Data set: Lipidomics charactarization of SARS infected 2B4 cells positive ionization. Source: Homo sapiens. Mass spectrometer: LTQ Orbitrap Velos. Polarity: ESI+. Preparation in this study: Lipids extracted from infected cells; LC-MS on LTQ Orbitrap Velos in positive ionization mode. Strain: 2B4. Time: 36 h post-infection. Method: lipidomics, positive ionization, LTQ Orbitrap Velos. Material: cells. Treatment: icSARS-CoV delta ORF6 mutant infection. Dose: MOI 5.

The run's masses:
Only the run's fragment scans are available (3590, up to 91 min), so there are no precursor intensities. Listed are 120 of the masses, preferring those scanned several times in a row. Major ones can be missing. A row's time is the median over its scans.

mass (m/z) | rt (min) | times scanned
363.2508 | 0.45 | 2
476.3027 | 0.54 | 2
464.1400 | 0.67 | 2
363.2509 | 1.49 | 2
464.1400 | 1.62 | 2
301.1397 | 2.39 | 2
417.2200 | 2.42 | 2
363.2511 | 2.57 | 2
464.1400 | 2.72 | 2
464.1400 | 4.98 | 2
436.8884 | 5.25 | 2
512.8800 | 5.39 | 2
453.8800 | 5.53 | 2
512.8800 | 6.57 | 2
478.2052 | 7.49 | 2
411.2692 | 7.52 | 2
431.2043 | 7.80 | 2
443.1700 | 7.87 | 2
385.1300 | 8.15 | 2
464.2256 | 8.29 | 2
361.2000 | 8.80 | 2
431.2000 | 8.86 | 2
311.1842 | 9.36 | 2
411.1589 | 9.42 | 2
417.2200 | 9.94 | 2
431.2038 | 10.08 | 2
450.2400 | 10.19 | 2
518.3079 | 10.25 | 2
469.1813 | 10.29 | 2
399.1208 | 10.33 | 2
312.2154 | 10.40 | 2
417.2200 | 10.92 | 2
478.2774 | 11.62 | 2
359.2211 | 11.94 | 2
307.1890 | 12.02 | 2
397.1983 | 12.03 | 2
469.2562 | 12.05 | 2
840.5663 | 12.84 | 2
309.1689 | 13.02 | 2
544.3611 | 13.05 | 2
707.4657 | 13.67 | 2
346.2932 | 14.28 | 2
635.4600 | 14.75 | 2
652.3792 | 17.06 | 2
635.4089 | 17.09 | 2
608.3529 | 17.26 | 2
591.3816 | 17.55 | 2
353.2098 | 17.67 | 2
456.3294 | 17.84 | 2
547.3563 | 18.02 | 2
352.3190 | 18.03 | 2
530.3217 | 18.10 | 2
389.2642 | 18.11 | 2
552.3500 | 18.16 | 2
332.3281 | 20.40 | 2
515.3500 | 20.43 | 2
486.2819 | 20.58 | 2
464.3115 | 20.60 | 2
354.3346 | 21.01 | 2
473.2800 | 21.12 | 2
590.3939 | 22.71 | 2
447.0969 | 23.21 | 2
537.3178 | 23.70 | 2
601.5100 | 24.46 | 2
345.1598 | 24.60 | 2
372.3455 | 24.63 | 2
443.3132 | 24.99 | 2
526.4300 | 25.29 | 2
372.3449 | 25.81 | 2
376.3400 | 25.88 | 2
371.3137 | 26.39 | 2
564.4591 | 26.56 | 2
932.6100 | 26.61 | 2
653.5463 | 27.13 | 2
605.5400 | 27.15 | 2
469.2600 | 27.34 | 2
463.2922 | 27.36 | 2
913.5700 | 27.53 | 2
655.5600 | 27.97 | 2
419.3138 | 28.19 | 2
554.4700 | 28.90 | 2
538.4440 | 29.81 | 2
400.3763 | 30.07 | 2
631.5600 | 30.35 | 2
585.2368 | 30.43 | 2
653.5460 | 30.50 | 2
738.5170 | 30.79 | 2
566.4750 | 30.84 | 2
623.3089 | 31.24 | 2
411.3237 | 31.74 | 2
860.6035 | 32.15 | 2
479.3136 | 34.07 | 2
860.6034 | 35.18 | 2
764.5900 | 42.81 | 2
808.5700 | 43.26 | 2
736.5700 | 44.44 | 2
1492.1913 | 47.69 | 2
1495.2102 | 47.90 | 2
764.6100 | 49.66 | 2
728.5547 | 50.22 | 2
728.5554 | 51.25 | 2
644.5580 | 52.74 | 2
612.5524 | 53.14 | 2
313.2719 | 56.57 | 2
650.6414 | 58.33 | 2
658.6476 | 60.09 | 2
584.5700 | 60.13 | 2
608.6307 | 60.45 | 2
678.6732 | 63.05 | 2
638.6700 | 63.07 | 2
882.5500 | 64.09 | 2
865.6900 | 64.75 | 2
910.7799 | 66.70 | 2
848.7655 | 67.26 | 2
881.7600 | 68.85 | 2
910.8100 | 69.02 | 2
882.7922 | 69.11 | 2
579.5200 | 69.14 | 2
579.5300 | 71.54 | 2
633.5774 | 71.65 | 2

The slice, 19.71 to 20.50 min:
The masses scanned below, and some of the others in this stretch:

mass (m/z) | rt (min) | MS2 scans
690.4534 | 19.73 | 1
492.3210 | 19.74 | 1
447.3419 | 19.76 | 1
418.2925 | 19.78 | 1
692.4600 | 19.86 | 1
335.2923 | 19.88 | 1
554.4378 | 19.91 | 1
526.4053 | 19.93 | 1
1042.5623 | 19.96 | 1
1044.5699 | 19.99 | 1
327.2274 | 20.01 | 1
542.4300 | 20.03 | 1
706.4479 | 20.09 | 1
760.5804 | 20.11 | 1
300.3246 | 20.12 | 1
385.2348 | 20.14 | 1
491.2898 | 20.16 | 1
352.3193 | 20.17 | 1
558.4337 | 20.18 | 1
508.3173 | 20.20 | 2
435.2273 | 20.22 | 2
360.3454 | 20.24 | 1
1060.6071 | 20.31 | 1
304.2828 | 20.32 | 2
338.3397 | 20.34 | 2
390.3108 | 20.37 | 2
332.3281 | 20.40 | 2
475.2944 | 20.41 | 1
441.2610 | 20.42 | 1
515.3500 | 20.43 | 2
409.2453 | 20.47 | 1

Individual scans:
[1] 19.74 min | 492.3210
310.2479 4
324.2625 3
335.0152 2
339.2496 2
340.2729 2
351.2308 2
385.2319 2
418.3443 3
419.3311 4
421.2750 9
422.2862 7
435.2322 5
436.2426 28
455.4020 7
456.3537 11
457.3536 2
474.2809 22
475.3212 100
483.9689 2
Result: Best ion formula, uncertain: C28H47NO4P+. Another ion of the same compound would help confirm this.

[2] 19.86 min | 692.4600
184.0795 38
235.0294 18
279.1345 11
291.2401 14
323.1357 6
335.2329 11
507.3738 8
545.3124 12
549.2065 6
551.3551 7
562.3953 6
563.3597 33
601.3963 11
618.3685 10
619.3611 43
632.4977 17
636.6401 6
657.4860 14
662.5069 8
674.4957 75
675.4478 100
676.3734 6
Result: Best ion formula, uncertain: C41H62N3O6+. This scan alone may not settle the call. Some main peaks are unassigned, so the spectrum may be mixed.

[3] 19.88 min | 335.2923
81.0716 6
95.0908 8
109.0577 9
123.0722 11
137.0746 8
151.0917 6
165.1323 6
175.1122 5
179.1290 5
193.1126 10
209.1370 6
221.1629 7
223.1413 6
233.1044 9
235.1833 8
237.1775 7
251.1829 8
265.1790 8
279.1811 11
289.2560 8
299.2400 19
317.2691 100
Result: Ion formula C22H39O2+; adduct and structure open. This scan alone may not settle the call. Some main peaks are unassigned, so the spectrum may be mixed.

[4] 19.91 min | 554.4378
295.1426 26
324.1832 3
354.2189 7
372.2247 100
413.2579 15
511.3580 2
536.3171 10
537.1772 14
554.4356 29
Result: Best ion formula, uncertain: C32H60NO6+. This scan alone may not settle the call. Some main peaks are unassigned, so the spectrum may be mixed.

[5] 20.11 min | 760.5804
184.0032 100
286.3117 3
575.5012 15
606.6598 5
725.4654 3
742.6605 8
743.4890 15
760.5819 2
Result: Best ion formula, uncertain: C42H83NO8P+. This scan alone may not settle the call.

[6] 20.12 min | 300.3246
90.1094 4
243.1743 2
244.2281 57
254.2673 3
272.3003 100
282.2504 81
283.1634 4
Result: Best ion formula, uncertain: C19H42NO+. This scan alone may not settle the call. Some main peaks are unassigned, so the spectrum may be mixed.

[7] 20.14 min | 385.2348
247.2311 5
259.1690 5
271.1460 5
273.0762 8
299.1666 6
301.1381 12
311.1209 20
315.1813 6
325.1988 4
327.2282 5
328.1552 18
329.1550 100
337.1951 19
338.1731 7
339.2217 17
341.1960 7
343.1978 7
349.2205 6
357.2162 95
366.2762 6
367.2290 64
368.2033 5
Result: Best ion formula, uncertain: C24H33O4+. This scan alone may not settle the call. Some main peaks are unassigned, so the spectrum may be mixed.

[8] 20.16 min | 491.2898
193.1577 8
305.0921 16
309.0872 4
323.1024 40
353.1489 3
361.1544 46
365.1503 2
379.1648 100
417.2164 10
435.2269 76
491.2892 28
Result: Likely formula C28H43O5P ([M+H]+, ion C28H44O5P+).
Peaks: 193.1577 C13H21O+; 305.0921 C16H18O4P+; 323.1024 C16H20O5P+; 361.1544 C20H26O4P+; 379.1648 C20H28O5P+; 417.2164 C24H34O4P+ (C4H10O lost); 435.2269 C24H36O5P+ (C4H8 lost); 491.2892 C28H44O5P+ precursor

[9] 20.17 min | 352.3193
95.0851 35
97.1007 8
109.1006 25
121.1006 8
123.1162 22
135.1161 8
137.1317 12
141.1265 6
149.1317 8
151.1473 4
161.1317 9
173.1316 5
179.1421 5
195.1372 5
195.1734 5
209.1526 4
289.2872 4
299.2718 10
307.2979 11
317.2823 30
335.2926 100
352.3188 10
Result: Ion formula C22H42NO2+; adduct and structure open.
Peaks: 95.0851 C7H11+; 97.1007 C7H13+; 109.1006 C8H13+; 121.1006 C9H13+; 123.1162 C9H15+; 135.1161 C10H15+; 137.1317 C10H17+; 141.1265 C9H17O+; 149.1317 C11H17+; 151.1473 C11H19+; 161.1317 C12H17+; 173.1316 C13H17+; 179.1421 C12H19O+; 195.1372 C12H19O2+; 195.1734 C13H23O+; 209.1526 C13H21O2+; 289.2872 C21H37+ (CH5NO2 lost); 299.2718 C22H35+ (2 H2O + NH3 lost); 307.2979 C21H39O+ (CH3NO lost); 317.2823 C22H37O+ (H2O + NH3 lost); 335.2926 C22H39O2+ (NH3 lost); 352.3188 C22H42NO2+ precursor

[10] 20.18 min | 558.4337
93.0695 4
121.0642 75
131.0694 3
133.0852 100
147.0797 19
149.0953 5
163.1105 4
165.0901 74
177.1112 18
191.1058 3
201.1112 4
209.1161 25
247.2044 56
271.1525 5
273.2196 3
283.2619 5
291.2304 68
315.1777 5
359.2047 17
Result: Likely formula C31H56O7 ([M+NH4]+, ion C31H60NO7+).
Peaks: 121.0642 C8H9O+; 147.0797 C10H11O+; 149.0953 C10H13O+; 163.1105 C11H15O+; 165.0901 C10H13O2+; 209.1161 C12H17O3+; 247.2044 C17H27O+; 271.1525 C14H23O5+; 283.2619 C18H35O2+; 291.2304 C19H31O2+; 315.1777 C16H27O6+; 359.2047 C18H31O7+

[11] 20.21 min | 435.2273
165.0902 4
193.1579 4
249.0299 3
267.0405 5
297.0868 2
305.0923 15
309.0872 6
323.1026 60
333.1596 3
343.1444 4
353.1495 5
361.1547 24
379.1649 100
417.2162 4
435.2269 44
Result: Neutral losses: C4H8 to 379.1649. Tentative formulas, best first: C24H36O5P+ 0.50.

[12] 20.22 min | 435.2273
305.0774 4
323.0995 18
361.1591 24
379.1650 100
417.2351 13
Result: Neutral losses: C4H8 to 379.1650. Tentative formulas, best first: C24H36O5P+ 0.09.

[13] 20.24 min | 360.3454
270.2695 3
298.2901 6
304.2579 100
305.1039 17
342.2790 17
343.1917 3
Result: Best ion formula, uncertain: C21H46NO3+. Some main peaks are unassigned, so the spectrum may be mixed.

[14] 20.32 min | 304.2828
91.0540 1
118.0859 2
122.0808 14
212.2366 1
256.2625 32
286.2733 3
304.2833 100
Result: [M+H]+ of C17H37NO3; a weak lead is N,N-bis(2-hydroxyethyl)tridecan-1-amine oxide, CCCCCCCCCCCCC[N+]([O-])(CCO)CCO or something close to it. Class: Organonitrogen compounds.
Peaks: 118.0859 C5H12NO2+; 122.0808 C4H12NO3+; 212.2366 C14H30N+ (C3H8O3 lost); 256.2625 C16H34NO+ (CH4O2 lost); 286.2733 C17H36NO2+ (H2O lost); 304.2833 C17H38NO3+ precursor
Possible structures for C17H37NO3 [M+H]+ (probability): 0.39 N,N-bis(2-hydroxyethyl)tridecan-1-amine oxide, CCCCCCCCCCCCC[N+]([O-])(CCO)CCO; 0.61 something else

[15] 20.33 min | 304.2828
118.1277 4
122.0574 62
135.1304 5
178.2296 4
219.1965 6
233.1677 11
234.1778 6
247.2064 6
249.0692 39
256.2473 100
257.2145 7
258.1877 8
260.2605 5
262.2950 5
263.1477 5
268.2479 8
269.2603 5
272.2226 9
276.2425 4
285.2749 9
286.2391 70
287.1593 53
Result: Ion formula C17H38NO3+; adduct and structure open. This scan alone may not settle the call. Some main peaks are unassigned, so the spectrum may be mixed.

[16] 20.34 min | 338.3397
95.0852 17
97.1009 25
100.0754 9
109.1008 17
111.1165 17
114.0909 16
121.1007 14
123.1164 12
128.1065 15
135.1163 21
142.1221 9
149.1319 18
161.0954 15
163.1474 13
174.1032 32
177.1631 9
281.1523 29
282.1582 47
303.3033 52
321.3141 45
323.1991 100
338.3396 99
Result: Tentatively the lipid FA 22:1 amide (C22H43NO, [M+H]+).
Peaks: 95.0852 C7H11+; 97.1009 C7H13+; 100.0754 C5H10NO+; 109.1008 C8H13+; 111.1165 C8H15+; 114.0909 C6H12NO+; 121.1007 C9H13+; 123.1164 C9H15+; 128.1065 C7H14NO+; 135.1163 C10H15+; 142.1221 C8H16NO+; 149.1319 C11H17+; 163.1474 C12H19+; 177.1631 C13H21+; 303.3033 C22H39+ (H2O + NH3 lost); 321.3141 C22H41O+ (NH3 lost); 338.3396 C22H44NO+ precursor

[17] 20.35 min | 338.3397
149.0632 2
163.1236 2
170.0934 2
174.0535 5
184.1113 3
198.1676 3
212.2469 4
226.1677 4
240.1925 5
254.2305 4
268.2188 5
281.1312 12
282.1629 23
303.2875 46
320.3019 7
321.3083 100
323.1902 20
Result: Best ion formula, uncertain: C22H44NO+. This scan alone may not settle the call. Some main peaks are unassigned, so the spectrum may be mixed.

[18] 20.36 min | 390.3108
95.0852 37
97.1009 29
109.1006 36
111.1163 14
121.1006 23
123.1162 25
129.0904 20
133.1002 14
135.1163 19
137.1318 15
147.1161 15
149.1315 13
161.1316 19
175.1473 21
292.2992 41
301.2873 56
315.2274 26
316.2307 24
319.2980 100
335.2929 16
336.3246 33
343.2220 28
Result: Small ions: 161.1316 C12H17+, 149.1315 C11H17+, 147.1161 C11H15+, 137.1318 C10H17+, 135.1163 C10H15+, 133.1002 C10H13+, 129.0904 C7H13O2+, 123.1162 C9H15+, 121.1006 C9H13+, 111.1163 C8H15+, 109.1006 C8H13+, 97.1009 C7H13+, 95.0852 C7H11+.

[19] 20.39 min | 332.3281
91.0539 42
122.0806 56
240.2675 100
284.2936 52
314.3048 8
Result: Small ions: 122.0806 C4H12NO3+, 91.0539 C7H7+. Commonly read as 91.0539 (benzyl or tropylium), though other structures fit.

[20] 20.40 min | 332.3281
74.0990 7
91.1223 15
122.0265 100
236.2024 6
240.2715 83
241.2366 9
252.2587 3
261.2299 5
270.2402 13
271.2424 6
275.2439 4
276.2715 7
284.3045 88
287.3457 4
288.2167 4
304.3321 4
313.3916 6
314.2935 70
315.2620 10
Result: Best ion formula, uncertain: C23H42N+. This scan alone may not settle the call.

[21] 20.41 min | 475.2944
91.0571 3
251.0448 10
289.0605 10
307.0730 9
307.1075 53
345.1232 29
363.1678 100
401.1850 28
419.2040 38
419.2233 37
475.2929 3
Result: Ion formula C28H44O4P+; adduct and structure open. This scan alone may not settle the call. Some main peaks are unassigned, so the spectrum may be mixed.

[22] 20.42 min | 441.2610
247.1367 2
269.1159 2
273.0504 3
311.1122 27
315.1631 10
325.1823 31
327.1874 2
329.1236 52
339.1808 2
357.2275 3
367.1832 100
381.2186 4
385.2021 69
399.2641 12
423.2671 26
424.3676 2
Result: Ion formula C27H37O5+; adduct and structure open. This scan alone may not settle the call. Some main peaks are unassigned, so the spectrum may be mixed.

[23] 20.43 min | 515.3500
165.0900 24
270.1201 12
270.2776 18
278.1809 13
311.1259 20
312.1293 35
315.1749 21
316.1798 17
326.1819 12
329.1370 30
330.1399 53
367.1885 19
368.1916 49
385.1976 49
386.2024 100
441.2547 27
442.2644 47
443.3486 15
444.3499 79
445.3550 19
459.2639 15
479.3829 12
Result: No annotation.

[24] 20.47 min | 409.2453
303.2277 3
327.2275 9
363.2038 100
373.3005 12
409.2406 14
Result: Best ion formula, uncertain: C25H33N2O3+. This scan alone may not settle the call.
Peaks: 363.2038 C23H27N2O2+ (C2H6O lost)

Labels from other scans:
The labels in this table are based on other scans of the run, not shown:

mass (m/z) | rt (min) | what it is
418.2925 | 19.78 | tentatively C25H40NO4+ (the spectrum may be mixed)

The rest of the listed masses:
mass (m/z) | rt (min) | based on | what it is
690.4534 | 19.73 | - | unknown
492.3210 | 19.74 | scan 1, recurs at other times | tentatively C28H47NO4P+ (perhaps background, or a peak's tail)
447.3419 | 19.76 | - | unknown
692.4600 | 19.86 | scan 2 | tentatively C41H62N3O6+ (the spectrum may be mixed)
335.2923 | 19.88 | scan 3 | probably C22H39O2+ (the spectrum may be mixed)
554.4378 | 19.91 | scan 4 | tentatively C32H60NO6+ (the spectrum may be mixed)
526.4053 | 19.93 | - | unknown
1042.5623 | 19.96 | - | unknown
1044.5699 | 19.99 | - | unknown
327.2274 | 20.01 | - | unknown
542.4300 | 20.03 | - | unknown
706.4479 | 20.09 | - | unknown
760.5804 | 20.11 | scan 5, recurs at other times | tentatively C42H83NO8P+ (perhaps background, or a peak's tail)
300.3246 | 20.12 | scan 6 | tentatively C19H42NO+ (the spectrum may be mixed)
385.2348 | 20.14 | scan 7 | tentatively C24H33O4+ (the spectrum may be mixed)
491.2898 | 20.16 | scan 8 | probably C28H43O5P [M+H]+
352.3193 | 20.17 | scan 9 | C22H42NO2+
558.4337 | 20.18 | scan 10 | probably C31H56O7 [M+NH4]+
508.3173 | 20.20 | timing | probably [M+NH4]+ of the molecule that gives 491.2898 (C28H43O5P)
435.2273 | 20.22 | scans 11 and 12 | unknown
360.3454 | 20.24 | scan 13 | tentatively C21H46NO3+ (the spectrum may be mixed)
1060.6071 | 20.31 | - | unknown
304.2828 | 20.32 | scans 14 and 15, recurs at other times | tentatively N,N-bis(2-hydroxyethyl)tridecan-1-amine oxide or an isomer, C17H37NO3 [M+H]+, usually a lab contaminant (perhaps background, or a peak's tail)
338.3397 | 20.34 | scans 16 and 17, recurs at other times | tentatively FA 22:1 amide, C22H43NO [M+H]+, usually a lab contaminant (perhaps background, or a peak's tail)
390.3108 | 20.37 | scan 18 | unknown
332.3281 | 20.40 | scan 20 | tentatively C23H42N+
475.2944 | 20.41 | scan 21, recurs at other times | probably C28H44O4P+ (the spectrum may be mixed) (perhaps background, or a peak's tail)
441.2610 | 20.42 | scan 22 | probably C27H37O5+ (the spectrum may be mixed)
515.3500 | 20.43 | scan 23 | unknown
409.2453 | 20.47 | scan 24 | tentatively C25H33N2O3+

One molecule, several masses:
- At 20.16 min, 2 masses probably come from one molecule, C28H43O5P: 491.2898 [M+H]+ and 508.3173 [M+NH4]+.